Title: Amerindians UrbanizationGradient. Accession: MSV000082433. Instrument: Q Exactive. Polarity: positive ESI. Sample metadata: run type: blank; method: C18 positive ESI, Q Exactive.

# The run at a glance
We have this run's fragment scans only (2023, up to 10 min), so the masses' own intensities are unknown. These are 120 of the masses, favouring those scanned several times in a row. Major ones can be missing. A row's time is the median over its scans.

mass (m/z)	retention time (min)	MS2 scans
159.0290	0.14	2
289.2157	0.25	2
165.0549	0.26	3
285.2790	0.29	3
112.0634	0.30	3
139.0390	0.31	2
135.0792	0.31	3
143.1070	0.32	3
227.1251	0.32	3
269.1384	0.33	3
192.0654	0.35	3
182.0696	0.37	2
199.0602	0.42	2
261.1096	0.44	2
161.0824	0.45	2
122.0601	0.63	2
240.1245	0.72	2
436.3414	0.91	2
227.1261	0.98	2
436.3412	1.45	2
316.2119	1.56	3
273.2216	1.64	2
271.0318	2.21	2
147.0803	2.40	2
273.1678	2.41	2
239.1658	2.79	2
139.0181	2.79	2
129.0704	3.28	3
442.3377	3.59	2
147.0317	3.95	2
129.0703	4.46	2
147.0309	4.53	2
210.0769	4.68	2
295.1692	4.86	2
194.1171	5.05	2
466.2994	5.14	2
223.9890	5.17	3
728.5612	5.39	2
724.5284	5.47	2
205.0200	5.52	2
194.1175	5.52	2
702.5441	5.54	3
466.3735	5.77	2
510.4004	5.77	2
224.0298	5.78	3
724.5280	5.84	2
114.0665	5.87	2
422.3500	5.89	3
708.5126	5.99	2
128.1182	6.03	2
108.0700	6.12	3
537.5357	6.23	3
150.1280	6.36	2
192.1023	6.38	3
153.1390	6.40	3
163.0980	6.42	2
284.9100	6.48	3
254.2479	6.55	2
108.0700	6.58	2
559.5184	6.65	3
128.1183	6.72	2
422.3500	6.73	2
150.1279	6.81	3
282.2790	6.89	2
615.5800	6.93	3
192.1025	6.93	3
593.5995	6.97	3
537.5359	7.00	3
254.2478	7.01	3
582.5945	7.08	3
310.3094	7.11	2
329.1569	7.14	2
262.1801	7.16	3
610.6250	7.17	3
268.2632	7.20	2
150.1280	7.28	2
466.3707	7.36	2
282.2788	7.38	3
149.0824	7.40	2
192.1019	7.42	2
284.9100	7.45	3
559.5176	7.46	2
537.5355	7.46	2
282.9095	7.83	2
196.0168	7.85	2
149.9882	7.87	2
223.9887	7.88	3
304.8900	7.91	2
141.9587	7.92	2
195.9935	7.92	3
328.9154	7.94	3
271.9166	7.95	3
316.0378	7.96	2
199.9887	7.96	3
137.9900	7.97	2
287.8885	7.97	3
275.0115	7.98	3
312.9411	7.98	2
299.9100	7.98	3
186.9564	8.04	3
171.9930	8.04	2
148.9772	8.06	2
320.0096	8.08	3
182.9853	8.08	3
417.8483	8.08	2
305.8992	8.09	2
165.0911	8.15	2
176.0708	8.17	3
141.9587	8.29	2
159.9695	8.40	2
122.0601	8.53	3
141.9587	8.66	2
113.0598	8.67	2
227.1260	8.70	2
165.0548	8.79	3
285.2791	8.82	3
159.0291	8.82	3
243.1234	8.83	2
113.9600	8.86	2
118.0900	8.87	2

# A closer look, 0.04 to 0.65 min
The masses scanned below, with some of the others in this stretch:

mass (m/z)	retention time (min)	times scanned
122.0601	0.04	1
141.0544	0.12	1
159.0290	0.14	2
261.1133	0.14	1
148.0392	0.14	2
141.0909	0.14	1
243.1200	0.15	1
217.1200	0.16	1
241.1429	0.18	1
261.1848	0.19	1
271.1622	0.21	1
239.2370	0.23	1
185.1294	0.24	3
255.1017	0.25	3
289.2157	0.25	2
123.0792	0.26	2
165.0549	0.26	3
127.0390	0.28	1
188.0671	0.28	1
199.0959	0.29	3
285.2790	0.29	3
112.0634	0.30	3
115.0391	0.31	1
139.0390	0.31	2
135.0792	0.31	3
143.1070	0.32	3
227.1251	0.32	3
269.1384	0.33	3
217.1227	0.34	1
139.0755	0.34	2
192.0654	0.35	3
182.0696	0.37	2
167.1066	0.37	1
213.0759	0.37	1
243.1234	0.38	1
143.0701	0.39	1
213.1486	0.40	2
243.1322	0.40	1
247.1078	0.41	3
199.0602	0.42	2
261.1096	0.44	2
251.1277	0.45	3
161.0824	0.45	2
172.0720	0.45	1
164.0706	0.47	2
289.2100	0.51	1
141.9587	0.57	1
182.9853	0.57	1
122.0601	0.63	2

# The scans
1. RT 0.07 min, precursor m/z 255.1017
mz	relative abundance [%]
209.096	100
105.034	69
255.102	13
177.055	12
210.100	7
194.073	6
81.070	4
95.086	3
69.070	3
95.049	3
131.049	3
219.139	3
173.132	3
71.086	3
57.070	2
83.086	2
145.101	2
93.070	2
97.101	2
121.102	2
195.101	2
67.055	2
Tentative: Ketoprofen (C16H14O3, [M+H]+), CC(C(=O)O)c1cccc(C(=O)c2ccccc2)c1, or a close isomer.
Fragment ions:
- 255.102 precursor
- 209.096 C15H13O+ (CH2O2 lost)
- 177.055 C10H9O3+ (C6H6 lost)
- 131.049 C9H7O+
- 105.034 C7H5O+

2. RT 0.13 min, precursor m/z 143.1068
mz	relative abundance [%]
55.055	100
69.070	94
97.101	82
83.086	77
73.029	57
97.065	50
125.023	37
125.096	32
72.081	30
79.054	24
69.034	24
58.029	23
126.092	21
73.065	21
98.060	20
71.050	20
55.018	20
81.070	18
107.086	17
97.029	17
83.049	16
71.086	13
C8H15O2+; most likely C8H14O2 as [M+H]+. No structure assigned.
Fragment ions:
- 125.096 C8H13O+ (H2O lost)
- 107.086 C8H11+ (2 H2O lost)
- 97.101 C7H13+ (CH2O2 lost)
- 97.065 C6H9O+ (C2H6O lost)
- 83.086 C6H11+ (C2H4O2 lost)
- 83.049 C5H7O+ (C3H8O lost)
- 81.070 C6H9+ (C2H6O2 lost)
- 79.054 C6H7+
- 73.065 C4H9O+ (C4H6O lost)
- 73.029 C3H5O2+ (C5H10 lost)
- 71.086 C5H11+ (C3H4O2 lost)
- 71.050 C4H7O+ (C4H8O lost)
- 69.070 C5H9+ (C3H6O2 lost)
- 69.034 C4H5O+ (C4H10O lost)
- 55.055 C4H7+ (C4H8O2 lost)
- 55.018 C3H3O+ (C5H12O lost)

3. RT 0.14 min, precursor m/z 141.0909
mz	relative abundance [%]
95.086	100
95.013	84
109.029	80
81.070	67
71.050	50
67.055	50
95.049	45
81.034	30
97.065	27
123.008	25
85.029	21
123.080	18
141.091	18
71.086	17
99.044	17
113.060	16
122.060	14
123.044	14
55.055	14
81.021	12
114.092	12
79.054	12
The ion is C8H13O2+.
Fragment ions:
- 141.091 precursor
- 123.080 C8H11O+ (H2O lost)
- 113.060 C6H9O2+ (C2H4 lost)
- 99.044 C5H7O2+ (C3H6 lost)
- 97.065 C6H9O+ (C2H4O lost)
- 95.086 C7H11+ (CH2O2 lost)
- 95.049 C6H7O+ (C2H6O lost)
- 85.029 C4H5O2+ (C4H8 lost)
- 81.070 C6H9+ (C2H4O2 lost)
- 81.034 C5H5O+ (C3H8O lost)
- 79.054 C6H7+ (C2H6O2 lost)
- 71.086 C5H11+ (C3H2O2 lost)
- 71.050 C4H7O+ (C4H6O lost)
- 67.055 C5H7+ (C3H6O2 lost)
- 55.055 C4H7+ (C4H6O2 lost)

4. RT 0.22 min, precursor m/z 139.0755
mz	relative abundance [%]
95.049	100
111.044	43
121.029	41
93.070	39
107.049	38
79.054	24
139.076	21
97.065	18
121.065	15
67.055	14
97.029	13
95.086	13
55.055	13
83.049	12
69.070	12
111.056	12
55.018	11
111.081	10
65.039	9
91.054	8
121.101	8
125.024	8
C8H11O2+; most likely C8H10O2 as [M+H]+. No structure assigned.
Fragment ions:
- 139.076 precursor
- 121.065 C8H9O+ (H2O lost)
- 111.081 C7H11O+ (CO lost)
- 111.044 C6H7O2+ (C2H4 lost)
- 107.049 C7H7O+ (CH4O lost)
- 97.065 C6H9O+ (C2H2O lost)
- 97.029 C5H5O2+ (C3H6 lost)
- 95.086 C7H11+ (CO2 lost)
- 95.049 C6H7O+ (C2H4O lost)
- 93.070 C7H9+ (CH2O2 lost)
- 91.054 C7H7+ (CH4O2 lost)
- 83.049 C5H7O+ (C3H4O lost)
- 79.054 C6H7+ (C2H4O2 lost)
- 69.070 C5H9+ (C3H2O2 lost)
- 67.055 C5H7+ (C3H4O2 lost)
- 65.039 C5H5+ (C3H6O2 lost)
- 55.055 C4H7+ (C4H4O2 lost)
- 55.018 C3H3O+ (C5H8O lost)

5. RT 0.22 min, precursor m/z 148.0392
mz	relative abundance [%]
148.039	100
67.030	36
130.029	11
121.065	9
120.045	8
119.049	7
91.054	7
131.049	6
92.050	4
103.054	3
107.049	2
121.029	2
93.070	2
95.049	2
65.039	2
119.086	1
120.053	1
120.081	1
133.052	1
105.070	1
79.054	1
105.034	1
The ion is C8H6NO2+.

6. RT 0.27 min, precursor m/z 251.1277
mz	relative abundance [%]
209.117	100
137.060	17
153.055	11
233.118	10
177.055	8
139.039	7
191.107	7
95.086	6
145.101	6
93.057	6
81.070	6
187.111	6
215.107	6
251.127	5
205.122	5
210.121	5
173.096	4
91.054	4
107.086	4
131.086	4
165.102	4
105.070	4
Reads as magnesium adduct ion (MgC14H17N3+).

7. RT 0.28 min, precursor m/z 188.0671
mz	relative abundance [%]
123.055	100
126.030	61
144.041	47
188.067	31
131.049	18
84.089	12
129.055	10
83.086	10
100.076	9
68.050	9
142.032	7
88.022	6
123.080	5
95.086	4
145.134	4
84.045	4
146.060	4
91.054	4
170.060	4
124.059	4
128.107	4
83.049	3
The ion is C6H10N3O4+.

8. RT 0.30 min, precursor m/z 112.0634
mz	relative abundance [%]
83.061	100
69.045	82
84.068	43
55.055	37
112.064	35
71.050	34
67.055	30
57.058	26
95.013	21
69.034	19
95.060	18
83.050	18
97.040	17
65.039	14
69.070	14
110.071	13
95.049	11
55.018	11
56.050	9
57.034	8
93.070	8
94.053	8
Losses from the precursor: CO to 84.068. Low-mass fragments fit 97.040 C4H5N2O+, 95.060 C5H7N2+, 83.061 C4H7N2+, 83.050 C5H7O+, 71.050 C4H7O+, 69.045 C3H5N2+, 69.034 C4H5O+, 67.055 C5H7+, 65.039 C5H5+, 57.034 C3H5O+, 56.050 C3H6N+, 55.055 C4H7+, 55.018 C3H3O+.

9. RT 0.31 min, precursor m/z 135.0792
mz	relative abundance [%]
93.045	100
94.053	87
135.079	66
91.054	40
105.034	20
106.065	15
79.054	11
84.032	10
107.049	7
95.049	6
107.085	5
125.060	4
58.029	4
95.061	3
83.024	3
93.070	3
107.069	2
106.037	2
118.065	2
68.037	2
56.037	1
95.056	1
Low-mass fragments fit 107.049 C7H7O+, 106.065 C7H8N+, 95.049 C6H7O+, 93.045 C5H5N2+, 91.054 C7H7+, 79.054 C6H7+. Often a marker: 91.054 (benzyl or tropylium); isomers are possible.

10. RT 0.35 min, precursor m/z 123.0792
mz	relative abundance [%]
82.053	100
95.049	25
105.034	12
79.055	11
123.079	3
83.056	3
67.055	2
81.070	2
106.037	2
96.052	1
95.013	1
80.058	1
Low-mass fragments fit 95.049 C6H7O+, 79.055 C6H7+.

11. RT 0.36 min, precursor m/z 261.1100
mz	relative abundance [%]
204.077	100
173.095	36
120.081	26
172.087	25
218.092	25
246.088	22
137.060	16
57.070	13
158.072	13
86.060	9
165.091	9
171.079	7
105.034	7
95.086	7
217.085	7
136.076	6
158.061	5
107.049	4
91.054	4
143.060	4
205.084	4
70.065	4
Tentative formulas, best first: C11H13N6O2+, score 0.84. Under C11H13N6O2+: peaks explained: 204.077 C10H10N3O2+, 172.087 C10H10N3+, 158.072 C9H8N3+, 136.076 C8H10NO+, 120.081 C8H10N+, 105.034 C7H5O+, 95.086 C7H11+, 86.060 C4H8NO+, 57.070 C4H9+.

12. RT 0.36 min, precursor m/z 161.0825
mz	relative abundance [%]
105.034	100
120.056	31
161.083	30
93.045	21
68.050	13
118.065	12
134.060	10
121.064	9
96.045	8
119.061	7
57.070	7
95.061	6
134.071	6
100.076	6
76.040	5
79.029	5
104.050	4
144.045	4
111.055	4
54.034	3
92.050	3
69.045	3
Best ion formula, uncertain: C8H9N4+.

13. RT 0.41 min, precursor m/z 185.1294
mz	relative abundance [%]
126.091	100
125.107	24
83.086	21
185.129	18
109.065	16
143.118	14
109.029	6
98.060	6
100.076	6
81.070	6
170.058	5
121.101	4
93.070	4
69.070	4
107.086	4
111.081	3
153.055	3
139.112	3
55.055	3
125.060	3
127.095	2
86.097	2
C9H17N2O2+; most likely C9H16N2O2 as [M+H]+. No structure assigned.
Fragment ions:
- 185.129 precursor
- 143.118 C7H15N2O+ (C2H2O lost)
- 126.091 C7H12NO+ (C2H5NO lost)
- 125.107 C7H13N2+ (C2H4O2 lost)
- 109.065 C7H9O+ (C2H8N2O lost)
- 100.076 C5H10NO+ (C4H7NO lost)
- 98.060 C5H8NO+ (C4H9NO lost)
- 83.086 C6H11+
- 81.070 C6H9+
Possible structures for C9H16N2O2 [M+H]+ (probability):
- N-[3-(2-oxopyrrolidin-1-yl)propyl]acetamide, CC(=O)NCCCN1CCCC1=O 36%
- none of these 64%

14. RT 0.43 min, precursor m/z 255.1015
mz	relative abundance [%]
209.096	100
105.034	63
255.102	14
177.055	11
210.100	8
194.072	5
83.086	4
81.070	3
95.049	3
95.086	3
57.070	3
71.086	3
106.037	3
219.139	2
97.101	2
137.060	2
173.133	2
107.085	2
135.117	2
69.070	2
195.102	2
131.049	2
Level 3: C16H14O3 | [M+H]+ | Ketoprofen or isomer | CC(C(=O)O)c1cccc(C(=O)c2ccccc2)c1.
Fragment ions:
- 255.102 precursor
- 209.096 C15H13O+ (CH2O2 lost)
- 177.055 C10H9O3+ (C6H6 lost)
- 131.049 C9H7O+
- 105.034 C7H5O+

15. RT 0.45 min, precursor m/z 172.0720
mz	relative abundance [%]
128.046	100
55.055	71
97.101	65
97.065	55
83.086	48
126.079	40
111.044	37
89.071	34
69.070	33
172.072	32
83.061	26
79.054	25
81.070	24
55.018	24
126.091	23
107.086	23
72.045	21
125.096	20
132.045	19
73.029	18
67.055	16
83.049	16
Best ion formula, uncertain: C6H10N3O3+. This ion alone may not settle the call.

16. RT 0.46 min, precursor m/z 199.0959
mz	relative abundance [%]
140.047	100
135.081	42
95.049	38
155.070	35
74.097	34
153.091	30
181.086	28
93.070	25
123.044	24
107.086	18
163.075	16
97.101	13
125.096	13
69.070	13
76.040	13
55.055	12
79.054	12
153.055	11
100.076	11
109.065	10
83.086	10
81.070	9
C10H15O4+; most likely C10H14O4 as [M+H]+. No structure assigned.
Fragment ions:
- 181.086 C10H13O3+ (H2O lost)
- 163.075 C10H11O2+ (2 H2O lost)
- 155.070 C8H11O3+ (C2H4O lost)
- 153.091 C9H13O2+ (CH2O2 lost)
- 153.055 C8H9O3+ (C2H6O lost)
- 140.047 C7H8O3+•
- 135.081 C9H11O+ (CH2O2 + H2O lost)
- 125.096 C8H13O+ (C2H2O3 lost)
- 123.044 C7H7O2+ (C3H8O2 lost)
- 109.065 C7H9O+ (C3H6O3 lost)
- 107.086 C8H11+ (C2H4O4 lost)
- 97.101 C7H13+
- 95.049 C6H7O+
- 93.070 C7H9+
- 83.086 C6H11+
- 81.070 C6H9+
- 79.054 C6H7+
- 69.070 C5H9+
- 55.055 C4H7+

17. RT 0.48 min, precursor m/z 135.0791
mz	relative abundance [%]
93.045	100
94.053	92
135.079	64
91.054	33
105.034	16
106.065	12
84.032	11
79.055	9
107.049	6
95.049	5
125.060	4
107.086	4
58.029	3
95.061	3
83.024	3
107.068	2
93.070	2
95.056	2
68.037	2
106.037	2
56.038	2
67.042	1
Low-mass fragments fit 107.049 C7H7O+, 106.065 C7H8N+, 93.045 C5H5N2+, 91.054 C7H7+, 79.055 C6H7+. Often a marker: 91.054 (benzyl or tropylium); isomers are possible.

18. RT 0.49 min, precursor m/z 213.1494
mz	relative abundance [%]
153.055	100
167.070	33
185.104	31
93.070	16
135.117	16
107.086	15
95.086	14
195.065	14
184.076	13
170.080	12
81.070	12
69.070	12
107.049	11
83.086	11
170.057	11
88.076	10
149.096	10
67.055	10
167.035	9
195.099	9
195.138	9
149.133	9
C12H21O3+; most likely C12H20O3 as [M+H]+. No structure assigned. Much of the strong signal is not assigned to this ion.

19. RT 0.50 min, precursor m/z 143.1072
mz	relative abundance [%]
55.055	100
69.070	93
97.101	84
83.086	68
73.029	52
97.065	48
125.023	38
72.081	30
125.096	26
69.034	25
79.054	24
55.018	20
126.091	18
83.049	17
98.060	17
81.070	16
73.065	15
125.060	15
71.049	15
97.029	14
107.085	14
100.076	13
C8H15O2+; most likely C8H14O2 as [M+H]+. No structure assigned.
Fragment ions:
- 125.096 C8H13O+ (H2O lost)
- 107.085 C8H11+ (2 H2O lost)
- 97.101 C7H13+ (CH2O2 lost)
- 97.065 C6H9O+ (C2H6O lost)
- 83.086 C6H11+ (C2H4O2 lost)
- 83.049 C5H7O+ (C3H8O lost)
- 81.070 C6H9+ (C2H6O2 lost)
- 79.054 C6H7+
- 73.065 C4H9O+ (C4H6O lost)
- 73.029 C3H5O2+ (C5H10 lost)
- 71.049 C4H7O+ (C4H8O lost)
- 69.070 C5H9+ (C3H6O2 lost)
- 69.034 C4H5O+ (C4H10O lost)
- 55.055 C4H7+ (C4H8O2 lost)
- 55.018 C3H3O+ (C5H12O lost)

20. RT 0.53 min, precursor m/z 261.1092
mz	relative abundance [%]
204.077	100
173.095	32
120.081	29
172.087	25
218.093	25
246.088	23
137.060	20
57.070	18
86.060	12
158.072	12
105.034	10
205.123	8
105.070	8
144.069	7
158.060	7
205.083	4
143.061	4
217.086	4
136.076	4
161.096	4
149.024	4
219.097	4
Low-mass fragments fit 105.070 C8H9+, 86.060 C4H8NO+, 57.070 C4H9+.

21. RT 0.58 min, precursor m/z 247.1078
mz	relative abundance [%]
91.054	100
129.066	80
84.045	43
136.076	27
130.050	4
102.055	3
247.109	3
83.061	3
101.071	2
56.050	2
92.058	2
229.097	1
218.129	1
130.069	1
Putatively Antineoplaston A10 (C13H14N2O3, [M+H]+): O=C1CCC(NC(=O)Cc2ccccc2)C(=O)N1 No standard was run, so an isomer is possible.
Fragment ions:
- 247.109 precursor
- 229.097 C13H13N2O2+ (H2O lost)
- 136.076 C8H10NO+ (piece *NC(=O)Cc1ccccc1)
- 129.066 C5H9N2O2+ (piece *NC1CCC(=O)NC1=O)
- 101.071 C4H9N2O+
- 91.054 C7H7+ benzyl/tropylium
- 84.045 C4H6NO+
- 83.061 C4H7N2+
- 56.050 C3H6N+

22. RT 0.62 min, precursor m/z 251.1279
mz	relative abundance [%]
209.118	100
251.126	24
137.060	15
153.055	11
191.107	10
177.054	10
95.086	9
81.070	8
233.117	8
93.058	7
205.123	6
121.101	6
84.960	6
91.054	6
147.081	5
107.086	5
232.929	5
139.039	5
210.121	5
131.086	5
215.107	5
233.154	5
C14H19O4+; most likely C14H18O4 as [M+H]+. No structure assigned. This scan alone may not settle the call.
Fragment ions:
- 251.126 precursor
- 233.117 C14H17O3+ (H2O lost)
- 215.107 C14H15O2+ (2 H2O lost)
- 209.118 C12H17O3+ (C2H2O lost)
- 205.123 C13H17O2+ (CH2O2 lost)
- 191.107 C12H15O2+ (C2H4O2 lost)
- 177.054 C10H9O3+ (C4H10O lost)
- 153.055 C8H9O3+ (C6H10O lost)
- 147.081 C10H11O+
- 139.039 C7H7O3+
- 137.060 C8H9O2+
- 131.086 C10H11+
- 121.101 C9H13+
- 107.086 C8H11+
- 95.086 C7H11+
- 91.054 C7H7+
- 81.070 C6H9+

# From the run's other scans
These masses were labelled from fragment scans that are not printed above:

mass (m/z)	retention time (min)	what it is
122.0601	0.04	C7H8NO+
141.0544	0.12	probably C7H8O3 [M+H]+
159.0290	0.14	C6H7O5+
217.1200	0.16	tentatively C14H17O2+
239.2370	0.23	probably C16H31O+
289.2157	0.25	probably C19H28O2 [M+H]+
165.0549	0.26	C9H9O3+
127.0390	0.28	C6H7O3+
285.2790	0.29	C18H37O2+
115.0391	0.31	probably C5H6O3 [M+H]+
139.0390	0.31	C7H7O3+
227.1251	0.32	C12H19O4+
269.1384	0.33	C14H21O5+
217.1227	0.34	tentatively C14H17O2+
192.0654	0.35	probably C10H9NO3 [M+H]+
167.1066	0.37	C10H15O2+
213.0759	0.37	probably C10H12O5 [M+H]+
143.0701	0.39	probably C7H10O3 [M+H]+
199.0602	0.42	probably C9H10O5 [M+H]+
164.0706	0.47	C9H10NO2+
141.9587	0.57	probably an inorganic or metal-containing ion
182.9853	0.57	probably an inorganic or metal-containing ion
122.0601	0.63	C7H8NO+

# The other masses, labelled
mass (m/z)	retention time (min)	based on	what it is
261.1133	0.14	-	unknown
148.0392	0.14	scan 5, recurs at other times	probably C8H6NO2+ (perhaps background, or a peak's tail)
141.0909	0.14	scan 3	C8H13O2+
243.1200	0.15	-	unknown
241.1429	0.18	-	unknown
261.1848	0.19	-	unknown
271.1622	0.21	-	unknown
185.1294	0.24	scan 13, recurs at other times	probably C9H16N2O2 [M+H]+ (perhaps background, or a peak's tail)
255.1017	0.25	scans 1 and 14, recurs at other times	tentatively Ketoprofen or an isomer, C16H14O3 [M+H]+ (perhaps background, or a peak's tail)
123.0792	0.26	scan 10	unknown
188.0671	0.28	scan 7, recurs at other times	probably C6H10N3O4+ (perhaps background, or a peak's tail)
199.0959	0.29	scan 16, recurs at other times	probably C10H14O4 [M+H]+ (perhaps background, or a peak's tail)
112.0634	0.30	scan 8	unknown
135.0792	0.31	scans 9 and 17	unknown
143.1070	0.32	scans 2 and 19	probably C8H14O2 [M+H]+
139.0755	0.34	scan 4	probably C8H10O2 [M+H]+
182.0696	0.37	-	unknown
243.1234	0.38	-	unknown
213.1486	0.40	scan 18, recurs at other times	probably C12H20O3 [M+H]+ (the spectrum may be mixed) (perhaps background, or a peak's tail)
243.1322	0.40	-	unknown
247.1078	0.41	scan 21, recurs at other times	putatively Antineoplaston A10, C13H14N2O3 [M+H]+ (perhaps background, or a peak's tail)
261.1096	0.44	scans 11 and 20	unknown
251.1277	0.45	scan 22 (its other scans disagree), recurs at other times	probably C14H18O4 [M+H]+ (perhaps background, or a peak's tail)
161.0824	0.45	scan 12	tentatively C8H9N4+
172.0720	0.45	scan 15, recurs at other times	tentatively C6H10N3O3+ (perhaps background, or a peak's tail)
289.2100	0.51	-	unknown